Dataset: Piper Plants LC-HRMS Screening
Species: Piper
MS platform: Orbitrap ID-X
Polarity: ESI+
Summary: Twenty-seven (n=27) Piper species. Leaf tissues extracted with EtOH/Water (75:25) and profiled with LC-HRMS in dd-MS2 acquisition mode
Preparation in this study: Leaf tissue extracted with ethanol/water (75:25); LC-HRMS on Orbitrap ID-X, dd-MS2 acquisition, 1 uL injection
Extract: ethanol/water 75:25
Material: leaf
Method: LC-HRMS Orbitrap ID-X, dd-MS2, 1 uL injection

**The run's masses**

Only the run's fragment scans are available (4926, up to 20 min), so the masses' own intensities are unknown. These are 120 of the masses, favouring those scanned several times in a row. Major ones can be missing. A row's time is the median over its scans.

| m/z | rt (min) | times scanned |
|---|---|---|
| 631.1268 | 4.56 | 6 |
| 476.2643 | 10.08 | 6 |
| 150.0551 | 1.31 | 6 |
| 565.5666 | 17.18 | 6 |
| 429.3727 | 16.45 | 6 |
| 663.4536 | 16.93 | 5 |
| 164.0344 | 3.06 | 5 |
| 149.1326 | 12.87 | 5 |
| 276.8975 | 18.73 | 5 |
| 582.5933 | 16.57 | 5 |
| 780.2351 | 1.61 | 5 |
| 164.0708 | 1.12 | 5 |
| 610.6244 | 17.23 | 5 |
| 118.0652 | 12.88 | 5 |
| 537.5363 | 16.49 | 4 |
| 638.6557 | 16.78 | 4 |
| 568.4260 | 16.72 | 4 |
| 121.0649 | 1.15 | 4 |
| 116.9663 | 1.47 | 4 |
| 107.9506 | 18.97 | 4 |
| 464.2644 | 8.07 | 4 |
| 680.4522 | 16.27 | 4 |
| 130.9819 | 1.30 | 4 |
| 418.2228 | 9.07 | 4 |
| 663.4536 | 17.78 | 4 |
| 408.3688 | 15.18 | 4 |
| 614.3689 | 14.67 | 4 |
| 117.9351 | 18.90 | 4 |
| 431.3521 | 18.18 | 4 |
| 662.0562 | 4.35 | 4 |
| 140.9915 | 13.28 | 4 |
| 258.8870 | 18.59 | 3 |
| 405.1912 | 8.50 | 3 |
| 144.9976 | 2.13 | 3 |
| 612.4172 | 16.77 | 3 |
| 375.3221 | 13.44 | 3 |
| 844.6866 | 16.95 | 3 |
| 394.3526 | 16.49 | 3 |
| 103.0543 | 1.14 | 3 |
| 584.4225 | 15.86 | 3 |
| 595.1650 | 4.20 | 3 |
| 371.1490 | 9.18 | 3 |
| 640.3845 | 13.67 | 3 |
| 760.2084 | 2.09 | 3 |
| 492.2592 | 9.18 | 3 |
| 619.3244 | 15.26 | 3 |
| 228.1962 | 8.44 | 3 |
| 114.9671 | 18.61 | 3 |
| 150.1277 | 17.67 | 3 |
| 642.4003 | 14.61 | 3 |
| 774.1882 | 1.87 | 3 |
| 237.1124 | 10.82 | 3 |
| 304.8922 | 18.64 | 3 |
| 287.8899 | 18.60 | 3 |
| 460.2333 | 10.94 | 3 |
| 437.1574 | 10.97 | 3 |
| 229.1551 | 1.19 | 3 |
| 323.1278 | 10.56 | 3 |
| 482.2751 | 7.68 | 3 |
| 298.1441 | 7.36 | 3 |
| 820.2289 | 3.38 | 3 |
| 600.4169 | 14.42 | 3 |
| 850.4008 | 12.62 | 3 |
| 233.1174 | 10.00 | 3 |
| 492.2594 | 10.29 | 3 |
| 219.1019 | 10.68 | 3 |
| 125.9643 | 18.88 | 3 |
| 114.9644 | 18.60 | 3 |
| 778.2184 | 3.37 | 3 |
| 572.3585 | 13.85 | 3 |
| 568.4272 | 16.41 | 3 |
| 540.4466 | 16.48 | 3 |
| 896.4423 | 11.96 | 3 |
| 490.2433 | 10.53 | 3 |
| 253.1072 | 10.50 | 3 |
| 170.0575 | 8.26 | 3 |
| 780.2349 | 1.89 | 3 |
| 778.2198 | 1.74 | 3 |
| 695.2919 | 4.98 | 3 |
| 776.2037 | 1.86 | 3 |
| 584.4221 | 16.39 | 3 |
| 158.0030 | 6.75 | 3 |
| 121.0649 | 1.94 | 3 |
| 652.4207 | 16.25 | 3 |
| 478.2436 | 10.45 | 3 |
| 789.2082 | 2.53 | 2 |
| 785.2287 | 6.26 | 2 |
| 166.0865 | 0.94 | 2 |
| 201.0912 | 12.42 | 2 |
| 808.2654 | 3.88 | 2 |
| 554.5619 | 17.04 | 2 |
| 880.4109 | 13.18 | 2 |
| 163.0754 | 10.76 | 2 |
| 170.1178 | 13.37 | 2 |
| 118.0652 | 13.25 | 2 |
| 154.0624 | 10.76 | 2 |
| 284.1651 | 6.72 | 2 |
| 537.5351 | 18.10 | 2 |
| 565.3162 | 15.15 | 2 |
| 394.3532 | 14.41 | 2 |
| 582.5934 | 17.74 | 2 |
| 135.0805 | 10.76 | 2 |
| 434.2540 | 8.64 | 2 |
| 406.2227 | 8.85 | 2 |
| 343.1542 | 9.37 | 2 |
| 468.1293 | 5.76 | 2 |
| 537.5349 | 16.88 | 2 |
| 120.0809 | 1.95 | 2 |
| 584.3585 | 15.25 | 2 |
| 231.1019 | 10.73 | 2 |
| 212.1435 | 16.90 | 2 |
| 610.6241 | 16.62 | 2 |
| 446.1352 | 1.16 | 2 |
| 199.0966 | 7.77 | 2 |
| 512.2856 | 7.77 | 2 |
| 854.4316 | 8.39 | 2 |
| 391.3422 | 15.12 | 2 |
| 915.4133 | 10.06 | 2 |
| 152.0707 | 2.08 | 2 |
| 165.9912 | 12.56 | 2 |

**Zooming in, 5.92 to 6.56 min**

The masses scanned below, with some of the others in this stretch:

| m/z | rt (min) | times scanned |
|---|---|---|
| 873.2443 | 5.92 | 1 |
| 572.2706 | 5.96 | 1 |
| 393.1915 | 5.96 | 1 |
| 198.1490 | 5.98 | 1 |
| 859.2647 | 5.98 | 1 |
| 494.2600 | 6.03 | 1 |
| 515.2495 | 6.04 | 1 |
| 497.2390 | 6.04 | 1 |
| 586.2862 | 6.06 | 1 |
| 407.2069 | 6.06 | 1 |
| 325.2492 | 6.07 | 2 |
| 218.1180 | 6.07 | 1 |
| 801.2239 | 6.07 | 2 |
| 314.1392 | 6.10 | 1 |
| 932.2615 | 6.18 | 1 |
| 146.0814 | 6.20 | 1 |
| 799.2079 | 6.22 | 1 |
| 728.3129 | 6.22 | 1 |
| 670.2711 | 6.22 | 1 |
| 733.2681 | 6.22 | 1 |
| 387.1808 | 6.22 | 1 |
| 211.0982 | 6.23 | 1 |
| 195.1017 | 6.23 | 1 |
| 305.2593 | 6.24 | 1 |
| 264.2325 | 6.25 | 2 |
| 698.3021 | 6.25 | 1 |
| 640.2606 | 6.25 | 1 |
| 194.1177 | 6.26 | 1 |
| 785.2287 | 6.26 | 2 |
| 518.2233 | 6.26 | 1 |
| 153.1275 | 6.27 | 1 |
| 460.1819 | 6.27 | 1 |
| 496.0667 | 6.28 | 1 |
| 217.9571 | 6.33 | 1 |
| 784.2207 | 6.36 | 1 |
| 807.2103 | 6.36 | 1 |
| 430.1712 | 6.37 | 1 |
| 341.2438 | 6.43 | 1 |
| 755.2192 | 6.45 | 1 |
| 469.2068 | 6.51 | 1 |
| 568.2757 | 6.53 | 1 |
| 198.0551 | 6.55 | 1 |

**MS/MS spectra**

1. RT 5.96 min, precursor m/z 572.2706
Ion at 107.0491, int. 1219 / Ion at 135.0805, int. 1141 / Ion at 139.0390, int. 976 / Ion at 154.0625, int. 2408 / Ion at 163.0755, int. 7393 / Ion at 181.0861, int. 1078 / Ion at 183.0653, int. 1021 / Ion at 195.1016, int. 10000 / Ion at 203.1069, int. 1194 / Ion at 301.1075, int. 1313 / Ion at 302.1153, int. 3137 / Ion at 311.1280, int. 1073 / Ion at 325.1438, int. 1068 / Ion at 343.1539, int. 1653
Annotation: Likely formula C27H38O12 ([M+NH4]+, ion C27H42NO12+).
Assigned peaks: 107.0491: C7H7O+; 135.0805: C9H11O+; 139.0390: C7H7O3+; 154.0625: C8H10O3+•; 163.0755: C10H11O2+; 181.0861: C10H13O3+; 183.0653: C9H11O4+; 195.1016: C11H15O3+; 203.1069: C13H15O2+; 301.1075: C17H17O5+; 302.1153: C17H18O5+•; 311.1280: C19H19O4+

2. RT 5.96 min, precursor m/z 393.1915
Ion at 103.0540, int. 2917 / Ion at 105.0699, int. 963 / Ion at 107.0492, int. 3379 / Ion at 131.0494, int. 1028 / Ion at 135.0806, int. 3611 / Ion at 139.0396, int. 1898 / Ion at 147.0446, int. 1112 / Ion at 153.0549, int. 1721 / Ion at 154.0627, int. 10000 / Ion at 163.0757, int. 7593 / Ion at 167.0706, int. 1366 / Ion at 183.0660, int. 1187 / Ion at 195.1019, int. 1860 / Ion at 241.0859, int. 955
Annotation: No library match. No formula scored well. By mass alone: 167.0706 C9H11O3+, 153.0549 C8H9O3+, 135.0806 C9H11O+, 107.0492 C7H7O+, 105.0699 C8H9+, 103.0540 C8H7+.

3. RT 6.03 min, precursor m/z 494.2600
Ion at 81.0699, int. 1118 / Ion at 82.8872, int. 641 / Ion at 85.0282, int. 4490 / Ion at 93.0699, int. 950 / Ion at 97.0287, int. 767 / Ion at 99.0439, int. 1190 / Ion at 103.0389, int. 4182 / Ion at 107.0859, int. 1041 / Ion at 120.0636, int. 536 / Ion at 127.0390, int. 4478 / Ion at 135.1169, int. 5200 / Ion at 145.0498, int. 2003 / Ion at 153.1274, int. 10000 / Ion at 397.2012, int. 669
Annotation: Likely formula C22H36O11 ([M+NH4]+, ion C22H40NO11+).
Assigned peaks: 81.0699: C6H9+; 85.0282: C4H5O2+; 93.0699: C7H9+; 97.0287: C5H5O2+; 99.0439: C5H7O2+; 103.0389: C4H7O3+; 107.0859: C8H11+; 127.0390: C6H7O3+; 135.1169: C10H15+; 145.0498: C6H9O4+; 153.1274: C10H17O+

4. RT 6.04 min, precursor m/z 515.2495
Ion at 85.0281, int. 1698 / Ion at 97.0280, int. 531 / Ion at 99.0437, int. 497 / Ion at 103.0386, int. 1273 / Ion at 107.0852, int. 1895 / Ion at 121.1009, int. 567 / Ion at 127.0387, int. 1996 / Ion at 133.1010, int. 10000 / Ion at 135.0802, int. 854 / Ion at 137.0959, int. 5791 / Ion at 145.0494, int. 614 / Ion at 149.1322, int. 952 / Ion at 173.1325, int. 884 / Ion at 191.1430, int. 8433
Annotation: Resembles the [M+H]+ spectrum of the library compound (CC1=C(C=CC(C)OC2OC(CO)C(O)C(O)C2OC2OCC(O)(CO)C2O)C(C)(C)CC(=O)C1, m/z 503.2487); the precursor differs by +C. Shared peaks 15, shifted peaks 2. So [M+H]+ of C25H38O11. The link is tentative.
Assigned peaks: 85.0281: C4H5O2+; 97.0280: C5H5O2+; 107.0852: C8H11+; 121.1009: C9H13+; 133.1010: C10H13+; 135.0802: C9H11O+; 137.0959: C9H13O+; 145.0494: C6H9O4+; 149.1322: C11H17+; 173.1325: C13H17+; 191.1430: C13H19O+

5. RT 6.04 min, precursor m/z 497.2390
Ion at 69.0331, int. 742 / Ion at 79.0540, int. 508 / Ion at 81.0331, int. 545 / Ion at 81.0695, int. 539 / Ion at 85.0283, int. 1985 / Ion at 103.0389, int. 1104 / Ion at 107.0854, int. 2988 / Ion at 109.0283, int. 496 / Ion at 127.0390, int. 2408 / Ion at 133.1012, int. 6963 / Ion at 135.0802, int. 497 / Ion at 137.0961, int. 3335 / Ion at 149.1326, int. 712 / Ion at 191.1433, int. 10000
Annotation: Appears at about the same time as scan 4, and the two masses fit one molecule, C25H38O11, as [M+H]+ there and [M+H-H2O]+ here. So this ion is probably C25H37O10+.
Assigned peaks: 69.0331: C4H5O+; 79.0540: C6H7+; 81.0331: C5H5O+; 81.0695: C6H9+; 85.0283: C4H5O2+; 103.0389: C4H7O3+; 107.0854: C8H11+; 109.0283: C6H5O2+; 127.0390: C6H7O3+; 133.1012: C10H13+; 135.0802: C9H11O+; 137.0961: C9H13O+; 149.1326: C11H17+; 191.1433: C13H19O+

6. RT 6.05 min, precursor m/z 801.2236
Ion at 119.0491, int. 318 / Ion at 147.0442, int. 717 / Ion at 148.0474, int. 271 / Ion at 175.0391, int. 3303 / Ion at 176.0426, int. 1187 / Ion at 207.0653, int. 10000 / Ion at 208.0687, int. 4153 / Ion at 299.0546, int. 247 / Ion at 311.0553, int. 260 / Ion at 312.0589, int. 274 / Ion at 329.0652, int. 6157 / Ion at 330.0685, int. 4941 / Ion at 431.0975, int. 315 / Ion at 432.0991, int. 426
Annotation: Likely formula C38H40O19 ([M+H]+, ion C38H41O19+).
Assigned peaks: 147.0442: C9H7O2+; 175.0391: C10H7O3+; 207.0653: C11H11O4+; 329.0652: C17H13O7+

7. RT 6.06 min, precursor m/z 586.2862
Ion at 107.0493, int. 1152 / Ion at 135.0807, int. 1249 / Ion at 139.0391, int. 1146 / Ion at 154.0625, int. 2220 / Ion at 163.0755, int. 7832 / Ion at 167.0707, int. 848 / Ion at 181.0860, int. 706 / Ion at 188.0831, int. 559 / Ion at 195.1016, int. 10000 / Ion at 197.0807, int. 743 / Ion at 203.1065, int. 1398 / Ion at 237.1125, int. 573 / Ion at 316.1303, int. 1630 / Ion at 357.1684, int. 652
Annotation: Likely formula C28H40O12 ([M+NH4]+, ion C28H44NO12+).
Assigned peaks: 107.0493: C7H7O+; 135.0807: C9H11O+; 139.0391: C7H7O3+; 154.0625: C8H10O3+•; 163.0755: C10H11O2+; 167.0707: C9H11O3+; 181.0860: C10H13O3+; 195.1016: C11H15O3+; 197.0807: C10H13O4+; 203.1065: C13H15O2+; 237.1125: C13H17O4+; 316.1303: C18H20O5+•

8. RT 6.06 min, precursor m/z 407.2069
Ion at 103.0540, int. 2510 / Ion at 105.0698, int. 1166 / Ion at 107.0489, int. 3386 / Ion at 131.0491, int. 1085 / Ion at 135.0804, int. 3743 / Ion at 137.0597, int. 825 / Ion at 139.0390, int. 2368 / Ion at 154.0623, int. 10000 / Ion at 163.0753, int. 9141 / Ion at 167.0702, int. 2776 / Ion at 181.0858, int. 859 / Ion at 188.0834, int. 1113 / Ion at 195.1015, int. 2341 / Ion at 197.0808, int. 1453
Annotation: Likely formula C22H30O7 ([M+H]+, ion C22H31O7+).
Possible structures for C22H30O7 [M+H]+ (probability): COc1cc(CCC(O)CC(O)CCc2cc(OC)c(O)c(OC)c2)ccc1O: 0.14; Surinamensinol A, COc1cc(CCCO)ccc1OC(C)C(O)c1cc(OC)c(OC)c(OC)c1: 0.07; other: 0.79
Assigned peaks: 103.0540: C8H7+; 105.0698: C8H9+; 107.0489: C7H7O+; 131.0491: C9H7O+; 135.0804: C9H11O+; 137.0597: C8H9O2+; 139.0390: C7H7O3+; 154.0623: C8H10O3+•; 163.0753: C10H11O2+; 167.0702: C9H11O3+; 181.0858: C10H13O3+; 188.0834: C12H12O2+•; 195.1015: C11H15O3+; 197.0808: C10H13O4+

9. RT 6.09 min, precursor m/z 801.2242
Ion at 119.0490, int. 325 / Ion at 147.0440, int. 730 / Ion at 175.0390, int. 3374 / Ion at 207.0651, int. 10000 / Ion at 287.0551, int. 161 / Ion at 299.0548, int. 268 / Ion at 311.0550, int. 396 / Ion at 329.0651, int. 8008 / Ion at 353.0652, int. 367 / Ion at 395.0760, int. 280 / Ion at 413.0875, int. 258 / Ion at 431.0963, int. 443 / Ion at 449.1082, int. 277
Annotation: Likely formula C38H40O19 ([M+H]+, ion C38H41O19+).
Assigned peaks: 147.0440: C9H7O2+; 175.0390: C10H7O3+; 207.0651: C11H11O4+; 329.0651: C17H13O7+; 431.0963: C21H19O10+

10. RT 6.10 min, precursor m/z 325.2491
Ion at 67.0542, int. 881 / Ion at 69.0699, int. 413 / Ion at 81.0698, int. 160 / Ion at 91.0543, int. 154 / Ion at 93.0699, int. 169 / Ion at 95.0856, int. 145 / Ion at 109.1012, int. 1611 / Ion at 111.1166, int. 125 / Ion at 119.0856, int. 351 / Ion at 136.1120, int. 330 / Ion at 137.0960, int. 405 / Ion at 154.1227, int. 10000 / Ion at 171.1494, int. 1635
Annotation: Likely formula C18H32N2O3 ([M+H]+, ion C18H33N2O3+).
Assigned peaks: 67.0542: C5H7+; 69.0699: C5H9+; 109.1012: C8H13+; 137.0960: C9H13O+; 154.1227: C9H16NO+; 171.1494: C9H19N2O+

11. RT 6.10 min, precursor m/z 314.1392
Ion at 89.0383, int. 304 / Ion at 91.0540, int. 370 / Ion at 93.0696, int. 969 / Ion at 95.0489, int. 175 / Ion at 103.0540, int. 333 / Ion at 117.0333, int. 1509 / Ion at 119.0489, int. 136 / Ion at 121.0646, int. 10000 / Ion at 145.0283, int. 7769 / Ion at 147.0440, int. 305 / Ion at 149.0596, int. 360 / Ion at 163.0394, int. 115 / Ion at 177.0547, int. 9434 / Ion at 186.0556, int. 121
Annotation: Level 2: feruloyltyramine | C18H19NO4 | [M+H]+ | COc1cc(C=CC(=O)NCCc2ccc(O)cc2)ccc1O.
Assigned peaks: 91.0540: C7H7+ benzyl/tropylium; 93.0696: C7H9+; 103.0540: C8H7+; 117.0333: C8H5O+; 121.0646: C8H9O+ (*CCc1ccc(O)cc1); 145.0283: C9H5O2+; 147.0440: C9H7O2+ coumaroyl acylium; 149.0596: C9H9O2+ (*C=Cc1ccc(O)c(OC)c1); 177.0547: C10H9O3+ feruloyl acylium

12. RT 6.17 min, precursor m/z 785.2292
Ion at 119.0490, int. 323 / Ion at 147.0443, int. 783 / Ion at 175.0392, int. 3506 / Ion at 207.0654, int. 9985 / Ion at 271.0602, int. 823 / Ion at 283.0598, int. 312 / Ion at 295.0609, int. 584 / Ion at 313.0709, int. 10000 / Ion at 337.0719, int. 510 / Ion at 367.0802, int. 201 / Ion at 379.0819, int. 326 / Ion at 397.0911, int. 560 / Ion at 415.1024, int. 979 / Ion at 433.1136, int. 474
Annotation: Likely formula C38H40O18 ([M+H]+, ion C38H41O18+).
Assigned peaks: 147.0443: C9H7O2+; 175.0392: C10H7O3+; 207.0654: C11H11O4+; 271.0602: C15H11O5+; 295.0609: C17H11O5+; 313.0709: C17H13O6+; 397.0911: C21H17O8+; 415.1024: C21H19O9+; 433.1136: C21H21O10+

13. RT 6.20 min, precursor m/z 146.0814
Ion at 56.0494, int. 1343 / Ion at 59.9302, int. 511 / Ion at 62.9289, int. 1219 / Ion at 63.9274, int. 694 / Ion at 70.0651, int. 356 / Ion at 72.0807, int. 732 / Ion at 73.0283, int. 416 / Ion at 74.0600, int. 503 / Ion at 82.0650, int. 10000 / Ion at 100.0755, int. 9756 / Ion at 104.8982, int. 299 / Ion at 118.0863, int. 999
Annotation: Likely formula C6H11NO3 ([M+H]+, ion C6H12NO3+).
Possible structures for C6H11NO3 [M+H]+ (probability): CN1CC(O)CC1C(=O)O: 0.37; O=C(O)C1CCC(O)CN1: 0.07; (4-hydroxy-1-methylpyrrolidin-2-yl) formate, CN1CC(O)CC1OC=O: 0.04; other: 0.52
Assigned peaks: 56.0494: C3H6N+; 72.0807: C4H10N+; 73.0283: C3H5O2+; 74.0600: C3H8NO+; 82.0650: C5H8N+; 100.0755: C5H10NO+; 118.0863: C5H12NO2+

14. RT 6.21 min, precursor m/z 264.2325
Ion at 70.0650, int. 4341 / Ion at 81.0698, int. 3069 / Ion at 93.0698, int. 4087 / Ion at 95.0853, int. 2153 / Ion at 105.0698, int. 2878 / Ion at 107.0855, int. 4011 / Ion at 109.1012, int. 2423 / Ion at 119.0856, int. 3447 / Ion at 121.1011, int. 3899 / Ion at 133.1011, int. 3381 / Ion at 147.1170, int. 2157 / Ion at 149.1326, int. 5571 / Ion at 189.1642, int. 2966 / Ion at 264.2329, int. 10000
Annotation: Likely formula C17H29NO ([M+H]+, ion C17H30NO+).
Assigned peaks: 70.0650: C4H8N+; 81.0698: C6H9+; 93.0698: C7H9+; 95.0853: C7H11+; 105.0698: C8H9+; 107.0855: C8H11+; 109.1012: C8H13+; 119.0856: C9H11+; 121.1011: C9H13+; 133.1011: C10H13+; 147.1170: C11H15+; 149.1326: C11H17+; 189.1642: C14H21+; 264.2329: C17H30NO+ (precursor)

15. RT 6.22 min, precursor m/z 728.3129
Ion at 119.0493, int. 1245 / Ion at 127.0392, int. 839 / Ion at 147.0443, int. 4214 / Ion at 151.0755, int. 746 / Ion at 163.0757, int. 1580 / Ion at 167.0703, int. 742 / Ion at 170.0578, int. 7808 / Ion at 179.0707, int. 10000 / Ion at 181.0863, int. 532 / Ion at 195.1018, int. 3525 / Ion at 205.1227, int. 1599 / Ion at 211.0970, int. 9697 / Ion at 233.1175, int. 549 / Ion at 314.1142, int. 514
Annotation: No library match. No formula scored well. By mass alone: 167.0703 C9H11O3+, 151.0755 C9H11O2+, 127.0392 C6H7O3+.

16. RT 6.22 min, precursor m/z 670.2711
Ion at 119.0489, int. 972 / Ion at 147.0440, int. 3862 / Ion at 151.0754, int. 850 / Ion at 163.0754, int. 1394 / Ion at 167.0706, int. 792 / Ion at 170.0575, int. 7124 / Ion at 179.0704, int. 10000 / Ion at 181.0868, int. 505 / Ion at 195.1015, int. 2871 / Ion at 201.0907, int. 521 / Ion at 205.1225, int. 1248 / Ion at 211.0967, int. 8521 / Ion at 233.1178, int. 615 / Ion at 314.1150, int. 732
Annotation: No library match. Tentative formulas, best first: C31H44NO15+ 0.78. The first would be C31H40O15 as [M+NH4]+. Assuming C31H44NO15+: assigned product ions: 233.1178 C14H17O3+, 211.0967 C11H15O4+, 205.1225 C13H17O2+, 201.0907 C13H13O2+, 195.1015 C11H15O3+, 179.0704 C10H11O3+, 167.0706 C9H11O3+, 163.0754 C10H11O2+, 151.0754 C9H11O2+, 147.0440 C9H7O2+, 119.0489 C8H7O+.

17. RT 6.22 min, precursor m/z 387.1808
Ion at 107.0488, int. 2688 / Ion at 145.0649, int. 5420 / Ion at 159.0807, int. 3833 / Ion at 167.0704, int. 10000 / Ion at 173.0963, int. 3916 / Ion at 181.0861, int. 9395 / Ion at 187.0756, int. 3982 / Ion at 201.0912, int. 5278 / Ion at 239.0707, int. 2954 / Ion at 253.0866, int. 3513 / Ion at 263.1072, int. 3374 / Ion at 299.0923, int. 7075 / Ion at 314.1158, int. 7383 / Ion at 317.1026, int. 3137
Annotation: Ion formula C22H27O6+; adduct and structure open.
Assigned peaks: 107.0488: C7H7O+; 145.0649: C10H9O+; 159.0807: C11H11O+; 167.0704: C9H11O3+; 173.0963: C12H13O+; 181.0861: C10H13O3+; 187.0756: C12H11O2+; 201.0912: C13H13O2+; 239.0707: C15H11O3+; 253.0866: C16H13O3+; 317.1026: C17H17O6+

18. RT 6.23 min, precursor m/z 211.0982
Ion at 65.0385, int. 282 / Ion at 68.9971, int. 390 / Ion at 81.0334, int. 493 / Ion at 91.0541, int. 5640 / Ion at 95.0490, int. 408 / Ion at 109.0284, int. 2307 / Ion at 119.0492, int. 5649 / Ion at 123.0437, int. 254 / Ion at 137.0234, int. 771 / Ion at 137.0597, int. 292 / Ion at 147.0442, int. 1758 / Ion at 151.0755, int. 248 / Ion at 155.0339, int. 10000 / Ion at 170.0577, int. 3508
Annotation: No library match. No formula scored well. By mass alone: 155.0339 C7H7O4+, 109.0284 C6H5O2+, 91.0541 C7H7+. Often a marker: 91.0541 (benzyl or tropylium); isomers are possible.

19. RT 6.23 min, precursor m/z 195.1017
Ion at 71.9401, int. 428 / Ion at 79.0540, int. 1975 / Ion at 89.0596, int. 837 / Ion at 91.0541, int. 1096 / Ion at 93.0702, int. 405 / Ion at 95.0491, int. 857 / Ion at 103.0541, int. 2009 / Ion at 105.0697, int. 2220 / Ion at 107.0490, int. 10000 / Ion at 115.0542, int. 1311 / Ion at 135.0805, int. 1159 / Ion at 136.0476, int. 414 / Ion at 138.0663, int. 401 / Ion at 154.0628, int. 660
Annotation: Likely formula C11H14O3 ([M+H]+, ion C11H15O3+).
Possible structures for C11H14O3 [M+H]+ (probability): 2,6-Dimethoxy-4-(1-propenyl)phenol, CC=Cc1cc(OC)c(O)c(OC)c1: 0.17; 2,4-dimethoxy-6-[(E)-prop-1-enyl]phenol, CC=Cc1cc(OC)cc(OC)c1O: 0.04; other: 0.79
Assigned peaks: 79.0540: C6H7+; 91.0541: C7H7+; 93.0702: C7H9+; 95.0491: C6H7O+; 103.0541: C8H7+; 105.0697: C8H9+; 107.0490: C7H7O+; 115.0542: C9H7+; 135.0805: C9H11O+

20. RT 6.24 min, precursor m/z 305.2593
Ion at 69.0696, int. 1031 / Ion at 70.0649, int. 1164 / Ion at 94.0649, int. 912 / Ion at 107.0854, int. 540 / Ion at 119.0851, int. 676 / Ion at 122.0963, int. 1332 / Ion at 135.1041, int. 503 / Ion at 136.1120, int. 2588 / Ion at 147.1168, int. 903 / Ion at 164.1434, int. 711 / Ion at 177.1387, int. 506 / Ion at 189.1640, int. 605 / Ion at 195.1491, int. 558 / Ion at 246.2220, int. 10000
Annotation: Likely formula C19H32N2O ([M+H]+, ion C19H33N2O+).
Assigned peaks: 69.0696: C5H9+; 70.0649: C4H8N+; 94.0649: C6H8N+; 107.0854: C8H11+; 119.0851: C9H11+; 122.0963: C8H12N+; 136.1120: C9H14N+; 147.1168: C11H15+; 164.1434: C11H18N+; 177.1387: C11H17N2+; 189.1640: C14H21+; 195.1491: C11H19N2O+; 246.2220: C17H28N+

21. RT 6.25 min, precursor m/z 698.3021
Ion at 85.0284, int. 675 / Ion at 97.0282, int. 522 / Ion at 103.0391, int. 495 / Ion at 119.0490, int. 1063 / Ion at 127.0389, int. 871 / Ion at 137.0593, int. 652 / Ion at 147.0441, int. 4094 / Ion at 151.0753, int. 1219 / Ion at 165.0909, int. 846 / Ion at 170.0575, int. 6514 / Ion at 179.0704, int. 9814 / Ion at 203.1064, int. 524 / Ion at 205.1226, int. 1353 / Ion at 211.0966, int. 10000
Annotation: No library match. Tentative formulas, best first: C33H48NO15+ 0.78. The first would be C33H44O15 as [M+NH4]+. Assuming C33H48NO15+: assigned product ions: 211.0966 C11H15O4+, 205.1226 C13H17O2+, 203.1064 C13H15O2+, 179.0704 C10H11O3+, 165.0909 C10H13O2+, 151.0753 C9H11O2+, 147.0441 C9H7O2+, 137.0593 C8H9O2+, 127.0389 C6H7O3+, 119.0490 C8H7O+, 103.0391 C4H7O3+, 97.0282 C5H5O2+, 85.0284 C4H5O2+.

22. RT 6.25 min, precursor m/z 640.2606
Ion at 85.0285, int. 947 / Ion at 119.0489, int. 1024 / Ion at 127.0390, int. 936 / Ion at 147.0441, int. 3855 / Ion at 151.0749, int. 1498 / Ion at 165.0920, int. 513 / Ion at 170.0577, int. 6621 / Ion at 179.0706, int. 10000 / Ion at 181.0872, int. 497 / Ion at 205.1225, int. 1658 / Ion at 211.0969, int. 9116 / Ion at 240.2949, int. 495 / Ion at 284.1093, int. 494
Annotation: Tentative composition C30H42NO14+.
Assigned peaks: 85.0285: C4H5O2+; 119.0489: C8H7O+; 127.0390: C6H7O3+; 147.0441: C9H7O2+; 151.0749: C9H11O2+; 170.0577: C8H10O4+•; 179.0706: C10H11O3+; 205.1225: C13H17O2+; 211.0969: C11H15O4+

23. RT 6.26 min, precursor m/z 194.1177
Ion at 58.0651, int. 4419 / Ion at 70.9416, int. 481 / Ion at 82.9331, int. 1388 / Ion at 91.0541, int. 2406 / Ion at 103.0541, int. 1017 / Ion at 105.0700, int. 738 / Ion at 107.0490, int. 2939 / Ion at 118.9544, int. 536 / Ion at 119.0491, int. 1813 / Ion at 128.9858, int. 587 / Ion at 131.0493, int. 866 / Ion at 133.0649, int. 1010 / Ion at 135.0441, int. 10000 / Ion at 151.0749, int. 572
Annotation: Likely formula C11H15NO2 ([M+H]+, ion C11H16NO2+).
Possible structures for C11H15NO2 [M+H]+ (probability): 3,4-Methylenedioxy-N-methylamphetamine (MDMA), CNC(C)Cc1ccc2c(c1)OCO2: 0.31; n-methylsalsolinol, CC1c2cc(O)c(O)cc2CCN1C: 0.04; other: 0.65
Assigned peaks: 58.0651: C3H8N+; 91.0541: C7H7+; 103.0541: C8H7+; 105.0700: C8H9+; 107.0490: C7H7O+; 119.0491: C8H7O+; 131.0493: C9H7O+; 133.0649: C9H9O+; 135.0441: C8H7O2+; 151.0749: C9H11O2+

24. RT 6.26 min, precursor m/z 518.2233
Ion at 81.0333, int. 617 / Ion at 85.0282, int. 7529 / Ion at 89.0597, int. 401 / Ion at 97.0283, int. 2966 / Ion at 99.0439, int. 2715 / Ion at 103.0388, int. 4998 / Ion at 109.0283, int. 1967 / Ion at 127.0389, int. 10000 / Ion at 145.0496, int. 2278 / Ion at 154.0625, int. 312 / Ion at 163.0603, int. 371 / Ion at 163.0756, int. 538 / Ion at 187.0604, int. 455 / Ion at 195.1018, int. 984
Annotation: Likely formula C23H32O12 ([M+NH4]+, ion C23H36NO12+).
Possible structures for C23H32O12 [M+NH4]+ (probability): C=CCc1cc(OC)c(OC2OC(COC(=O)CC(C)(O)CC(=O)O)C(O)C(O)C2O)c(OC)c1 (in silico): 0.13; other: 0.87
Assigned peaks: 81.0333: C5H5O+; 85.0282: C4H5O2+; 89.0597: C4H9O2+; 97.0283: C5H5O2+; 99.0439: C5H7O2+; 103.0388: C4H7O3+; 109.0283: C6H5O2+; 127.0389: C6H7O3+; 145.0496: C6H9O4+; 163.0756: C10H11O2+; 187.0604: C8H11O5+; 195.1018: C11H15O3+

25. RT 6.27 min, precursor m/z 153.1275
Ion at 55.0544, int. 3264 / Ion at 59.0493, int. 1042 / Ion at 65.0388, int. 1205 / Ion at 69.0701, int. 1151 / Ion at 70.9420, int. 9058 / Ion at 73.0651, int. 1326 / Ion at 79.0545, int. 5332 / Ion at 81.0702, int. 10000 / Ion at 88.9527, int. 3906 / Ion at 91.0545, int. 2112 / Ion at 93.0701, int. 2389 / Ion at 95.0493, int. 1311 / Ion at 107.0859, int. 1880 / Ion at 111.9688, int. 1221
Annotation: Likely formula C10H16O ([M+H]+, ion C10H17O+).
Possible structures for C10H16O [M+H]+ (probability): Perillyl alcohol, C=C(C)C1CC=C(CO)CC1: 0.08; Pinocarveol, C=C1C(O)CC2CC1C2(C)C: 0.06; other: 0.86
Assigned peaks: 55.0544: C4H7+; 59.0493: C3H7O+; 65.0388: C5H5+; 69.0701: C5H9+; 73.0651: C4H9O+; 79.0545: C6H7+; 81.0702: C6H9+; 91.0545: C7H7+; 93.0701: C7H9+; 95.0493: C6H7O+; 107.0859: C8H11+

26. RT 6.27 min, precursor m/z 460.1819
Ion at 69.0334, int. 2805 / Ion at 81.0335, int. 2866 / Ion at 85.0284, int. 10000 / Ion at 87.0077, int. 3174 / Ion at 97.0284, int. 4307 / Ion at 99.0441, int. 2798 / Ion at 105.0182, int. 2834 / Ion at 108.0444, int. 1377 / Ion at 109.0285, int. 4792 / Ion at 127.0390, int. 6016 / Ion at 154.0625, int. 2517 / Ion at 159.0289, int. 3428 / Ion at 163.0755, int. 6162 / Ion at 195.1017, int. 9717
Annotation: Likely formula C20H26O11 ([M+NH4]+, ion C20H30NO11+).
Possible structures for C20H26O11 [M+NH4]+ (probability): C=CCc1cc(OC)c(OC2OC(COC(=O)CC(=O)O)C(O)C(O)C2O)c(OC)c1 (in silico): 0.11; other: 0.89
Assigned peaks: 69.0334: C4H5O+; 81.0335: C5H5O+; 85.0284: C4H5O2+; 87.0077: C3H3O3+; 97.0284: C5H5O2+; 99.0441: C5H7O2+; 105.0182: C3H5O4+; 109.0285: C6H5O2+; 127.0390: C6H7O3+; 154.0625: C8H10O3+•; 159.0289: C6H7O5+; 163.0755: C10H11O2+; 195.1017: C11H15O3+

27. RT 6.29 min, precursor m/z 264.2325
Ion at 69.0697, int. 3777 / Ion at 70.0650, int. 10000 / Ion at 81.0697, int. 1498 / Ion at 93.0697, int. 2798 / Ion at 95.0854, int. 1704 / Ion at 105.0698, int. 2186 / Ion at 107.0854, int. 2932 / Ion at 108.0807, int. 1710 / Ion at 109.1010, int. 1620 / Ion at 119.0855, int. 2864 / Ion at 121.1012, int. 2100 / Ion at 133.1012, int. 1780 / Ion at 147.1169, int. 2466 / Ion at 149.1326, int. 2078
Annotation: Likely formula C17H29NO ([M+H]+, ion C17H30NO+).
Assigned peaks: 69.0697: C5H9+; 70.0650: C4H8N+; 81.0697: C6H9+; 93.0697: C7H9+; 95.0854: C7H11+; 105.0698: C8H9+; 107.0854: C8H11+; 108.0807: C7H10N+; 109.1010: C8H13+; 119.0855: C9H11+; 121.1012: C9H13+; 133.1012: C10H13+; 147.1169: C11H15+; 149.1326: C11H17+

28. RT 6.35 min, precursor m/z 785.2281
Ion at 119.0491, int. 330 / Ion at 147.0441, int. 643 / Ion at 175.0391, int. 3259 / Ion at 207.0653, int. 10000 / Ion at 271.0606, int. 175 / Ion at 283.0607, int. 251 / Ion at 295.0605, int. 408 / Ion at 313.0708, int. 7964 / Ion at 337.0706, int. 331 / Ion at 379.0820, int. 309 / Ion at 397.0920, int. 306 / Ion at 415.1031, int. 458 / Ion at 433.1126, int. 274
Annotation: Ion formula C38H41O18+; adduct and structure open.
Assigned peaks: 147.0441: C9H7O2+; 175.0391: C10H7O3+; 207.0653: C11H11O4+; 295.0605: C17H11O5+; 313.0708: C17H13O6+; 415.1031: C21H19O9+

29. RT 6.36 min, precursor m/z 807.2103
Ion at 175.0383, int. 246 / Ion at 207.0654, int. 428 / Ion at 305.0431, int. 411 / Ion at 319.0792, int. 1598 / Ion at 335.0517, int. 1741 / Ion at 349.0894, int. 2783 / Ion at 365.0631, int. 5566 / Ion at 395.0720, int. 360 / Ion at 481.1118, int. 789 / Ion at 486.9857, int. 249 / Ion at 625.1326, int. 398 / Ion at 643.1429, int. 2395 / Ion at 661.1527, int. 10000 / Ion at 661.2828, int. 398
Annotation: Tentative composition C38H40NaO18+.
Assigned peaks: 207.0654: C11H11O4+; 319.0792: C14H16NaO7+; 335.0517: C17H12NaO6+; 349.0894: C15H18NaO8+; 365.0631: C18H14NaO7+; 481.1118: C25H21O10+; 643.1429: C32H28NaO13+; 661.1527: C32H30NaO14+

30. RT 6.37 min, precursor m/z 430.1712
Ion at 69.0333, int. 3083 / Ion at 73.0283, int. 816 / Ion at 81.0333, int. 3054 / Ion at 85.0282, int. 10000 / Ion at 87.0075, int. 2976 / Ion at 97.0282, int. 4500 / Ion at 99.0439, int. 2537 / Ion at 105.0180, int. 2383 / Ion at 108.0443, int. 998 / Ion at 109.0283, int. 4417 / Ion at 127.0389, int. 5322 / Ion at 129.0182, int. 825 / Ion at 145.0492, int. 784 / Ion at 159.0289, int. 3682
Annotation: Likely formula C19H24O10 ([M+NH4]+, ion C19H28NO10+).
Possible structures for C19H24O10 [M+NH4]+ (probability): C=CCc1ccc(OC2OC(COC(=O)CC(=O)O)C(O)C(O)C2O)c(OC)c1: 0.26; other: 0.74
Assigned peaks: 69.0333: C4H5O+; 73.0283: C3H5O2+; 81.0333: C5H5O+; 85.0282: C4H5O2+; 87.0075: C3H3O3+; 97.0282: C5H5O2+; 99.0439: C5H7O2+; 105.0180: C3H5O4+; 109.0283: C6H5O2+; 127.0389: C6H7O3+; 129.0182: C5H5O4+; 145.0492: C6H9O4+; 159.0289: C6H7O5+

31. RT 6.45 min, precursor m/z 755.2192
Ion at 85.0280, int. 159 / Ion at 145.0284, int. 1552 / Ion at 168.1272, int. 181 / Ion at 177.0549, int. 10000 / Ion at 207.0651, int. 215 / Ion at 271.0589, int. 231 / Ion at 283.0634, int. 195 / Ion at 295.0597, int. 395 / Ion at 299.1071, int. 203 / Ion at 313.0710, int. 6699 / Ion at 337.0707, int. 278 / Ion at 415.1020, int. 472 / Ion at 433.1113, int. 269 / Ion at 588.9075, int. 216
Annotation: Likely formula C37H38O17 ([M+H]+, ion C37H39O17+).
Possible structures for C37H38O17 [M+H]+ (probability): COc1cc(C=CC(=O)OCC2OC(c3c(O)cc4oc(-c5ccc(O)cc5)cc(=O)c4c3O)C(OC3OC(C)C(O)C(O)C3O)C(O)C2O)ccc1O (in silico): 0.09; COc1cc(C=CC(=O)OCC2OC(c3c(O)cc(O)c4c(=O)cc(-c5ccc(O)cc5)oc34)C(OC3OC(C)C(O)C(O)C3O)C(O)C2O)ccc1O (in silico): 0.06; other: 0.85
Assigned peaks: 145.0284: C9H5O2+; 177.0549: C10H9O3+; 313.0710: C17H13O6+; 415.1020: C21H19O9+

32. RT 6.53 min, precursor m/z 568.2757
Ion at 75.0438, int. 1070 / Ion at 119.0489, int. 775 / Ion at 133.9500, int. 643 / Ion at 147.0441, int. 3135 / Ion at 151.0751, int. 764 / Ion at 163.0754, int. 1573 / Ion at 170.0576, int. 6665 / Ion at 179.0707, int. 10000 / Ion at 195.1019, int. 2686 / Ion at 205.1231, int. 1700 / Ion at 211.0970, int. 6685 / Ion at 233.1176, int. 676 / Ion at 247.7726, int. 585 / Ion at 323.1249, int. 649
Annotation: Tentative composition C28H42NO11+.
Assigned peaks: 75.0438: C3H7O2+; 119.0489: C8H7O+; 147.0441: C9H7O2+; 151.0751: C9H11O2+; 163.0754: C10H11O2+; 170.0576: C8H10O4+•; 179.0707: C10H11O3+; 195.1019: C11H15O3+; 205.1231: C13H17O2+; 211.0970: C11H15O4+; 233.1176: C14H17O3+

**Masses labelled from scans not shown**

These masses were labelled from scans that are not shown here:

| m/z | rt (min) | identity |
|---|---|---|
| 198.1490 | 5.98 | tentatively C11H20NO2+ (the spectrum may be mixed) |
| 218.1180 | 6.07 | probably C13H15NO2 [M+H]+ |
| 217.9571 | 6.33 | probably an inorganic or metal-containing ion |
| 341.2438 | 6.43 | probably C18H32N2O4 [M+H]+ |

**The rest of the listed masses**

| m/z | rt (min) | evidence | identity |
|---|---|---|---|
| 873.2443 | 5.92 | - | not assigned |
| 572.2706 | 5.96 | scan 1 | probably C27H38O12 [M+NH4]+ |
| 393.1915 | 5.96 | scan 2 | not assigned |
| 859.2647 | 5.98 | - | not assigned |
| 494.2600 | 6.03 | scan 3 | probably C22H36O11 [M+NH4]+ |
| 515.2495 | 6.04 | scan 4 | probably C25H38O11 [M+H]+ |
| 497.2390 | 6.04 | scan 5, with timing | probably [M+H-H2O]+ of the molecule that gives 515.2495 (C25H38O11) |
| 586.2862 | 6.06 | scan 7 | probably C28H40O12 [M+NH4]+ |
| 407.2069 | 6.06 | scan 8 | probably C22H30O7 [M+H]+ |
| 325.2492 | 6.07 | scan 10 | probably C18H32N2O3 [M+H]+ |
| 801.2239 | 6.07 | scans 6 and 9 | probably C38H40O19 [M+H]+ |
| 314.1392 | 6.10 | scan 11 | putatively feruloyltyramine, C18H19NO4 [M+H]+ |
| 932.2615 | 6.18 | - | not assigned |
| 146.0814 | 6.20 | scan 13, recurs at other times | probably C6H11NO3 [M+H]+ (perhaps background, or a peak's tail) |
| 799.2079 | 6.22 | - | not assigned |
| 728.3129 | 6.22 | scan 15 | not assigned |
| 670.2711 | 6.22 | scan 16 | not assigned |
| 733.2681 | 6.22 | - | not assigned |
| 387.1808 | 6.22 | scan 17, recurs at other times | C22H27O6+ (perhaps background, or a peak's tail) |
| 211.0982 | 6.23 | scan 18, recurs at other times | not assigned (perhaps background, or a peak's tail) |
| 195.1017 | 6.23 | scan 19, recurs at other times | probably C11H14O3 [M+H]+ (perhaps background, or a peak's tail) |
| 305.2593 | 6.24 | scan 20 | probably C19H32N2O [M+H]+ |
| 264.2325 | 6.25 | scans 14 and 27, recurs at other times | probably C17H29NO [M+H]+ (perhaps background, or a peak's tail) |
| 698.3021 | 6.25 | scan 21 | not assigned |
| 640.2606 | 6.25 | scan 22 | tentatively C30H42NO14+ |
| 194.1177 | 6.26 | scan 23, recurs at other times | probably C11H15NO2 [M+H]+ (perhaps background, or a peak's tail) |
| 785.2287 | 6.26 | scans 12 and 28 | probably C38H40O18 [M+H]+ |
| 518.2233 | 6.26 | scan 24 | probably C23H32O12 [M+NH4]+ |
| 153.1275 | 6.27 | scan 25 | probably C10H16O [M+H]+ |
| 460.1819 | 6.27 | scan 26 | probably C20H26O11 [M+NH4]+ |
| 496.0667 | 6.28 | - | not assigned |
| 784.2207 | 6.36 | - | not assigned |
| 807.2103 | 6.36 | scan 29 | tentatively C38H40NaO18+ |
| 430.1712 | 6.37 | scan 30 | probably C19H24O10 [M+NH4]+ |
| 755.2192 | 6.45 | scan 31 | probably C37H38O17 [M+H]+ |
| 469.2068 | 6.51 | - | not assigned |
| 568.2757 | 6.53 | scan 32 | tentatively C28H42NO11+ |
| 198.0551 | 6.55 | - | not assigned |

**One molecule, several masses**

- At 6.04 min, 2 masses probably come from one molecule, C25H38O11: 515.2495 [M+H]+ and 497.2390 [M+H-H2O]+.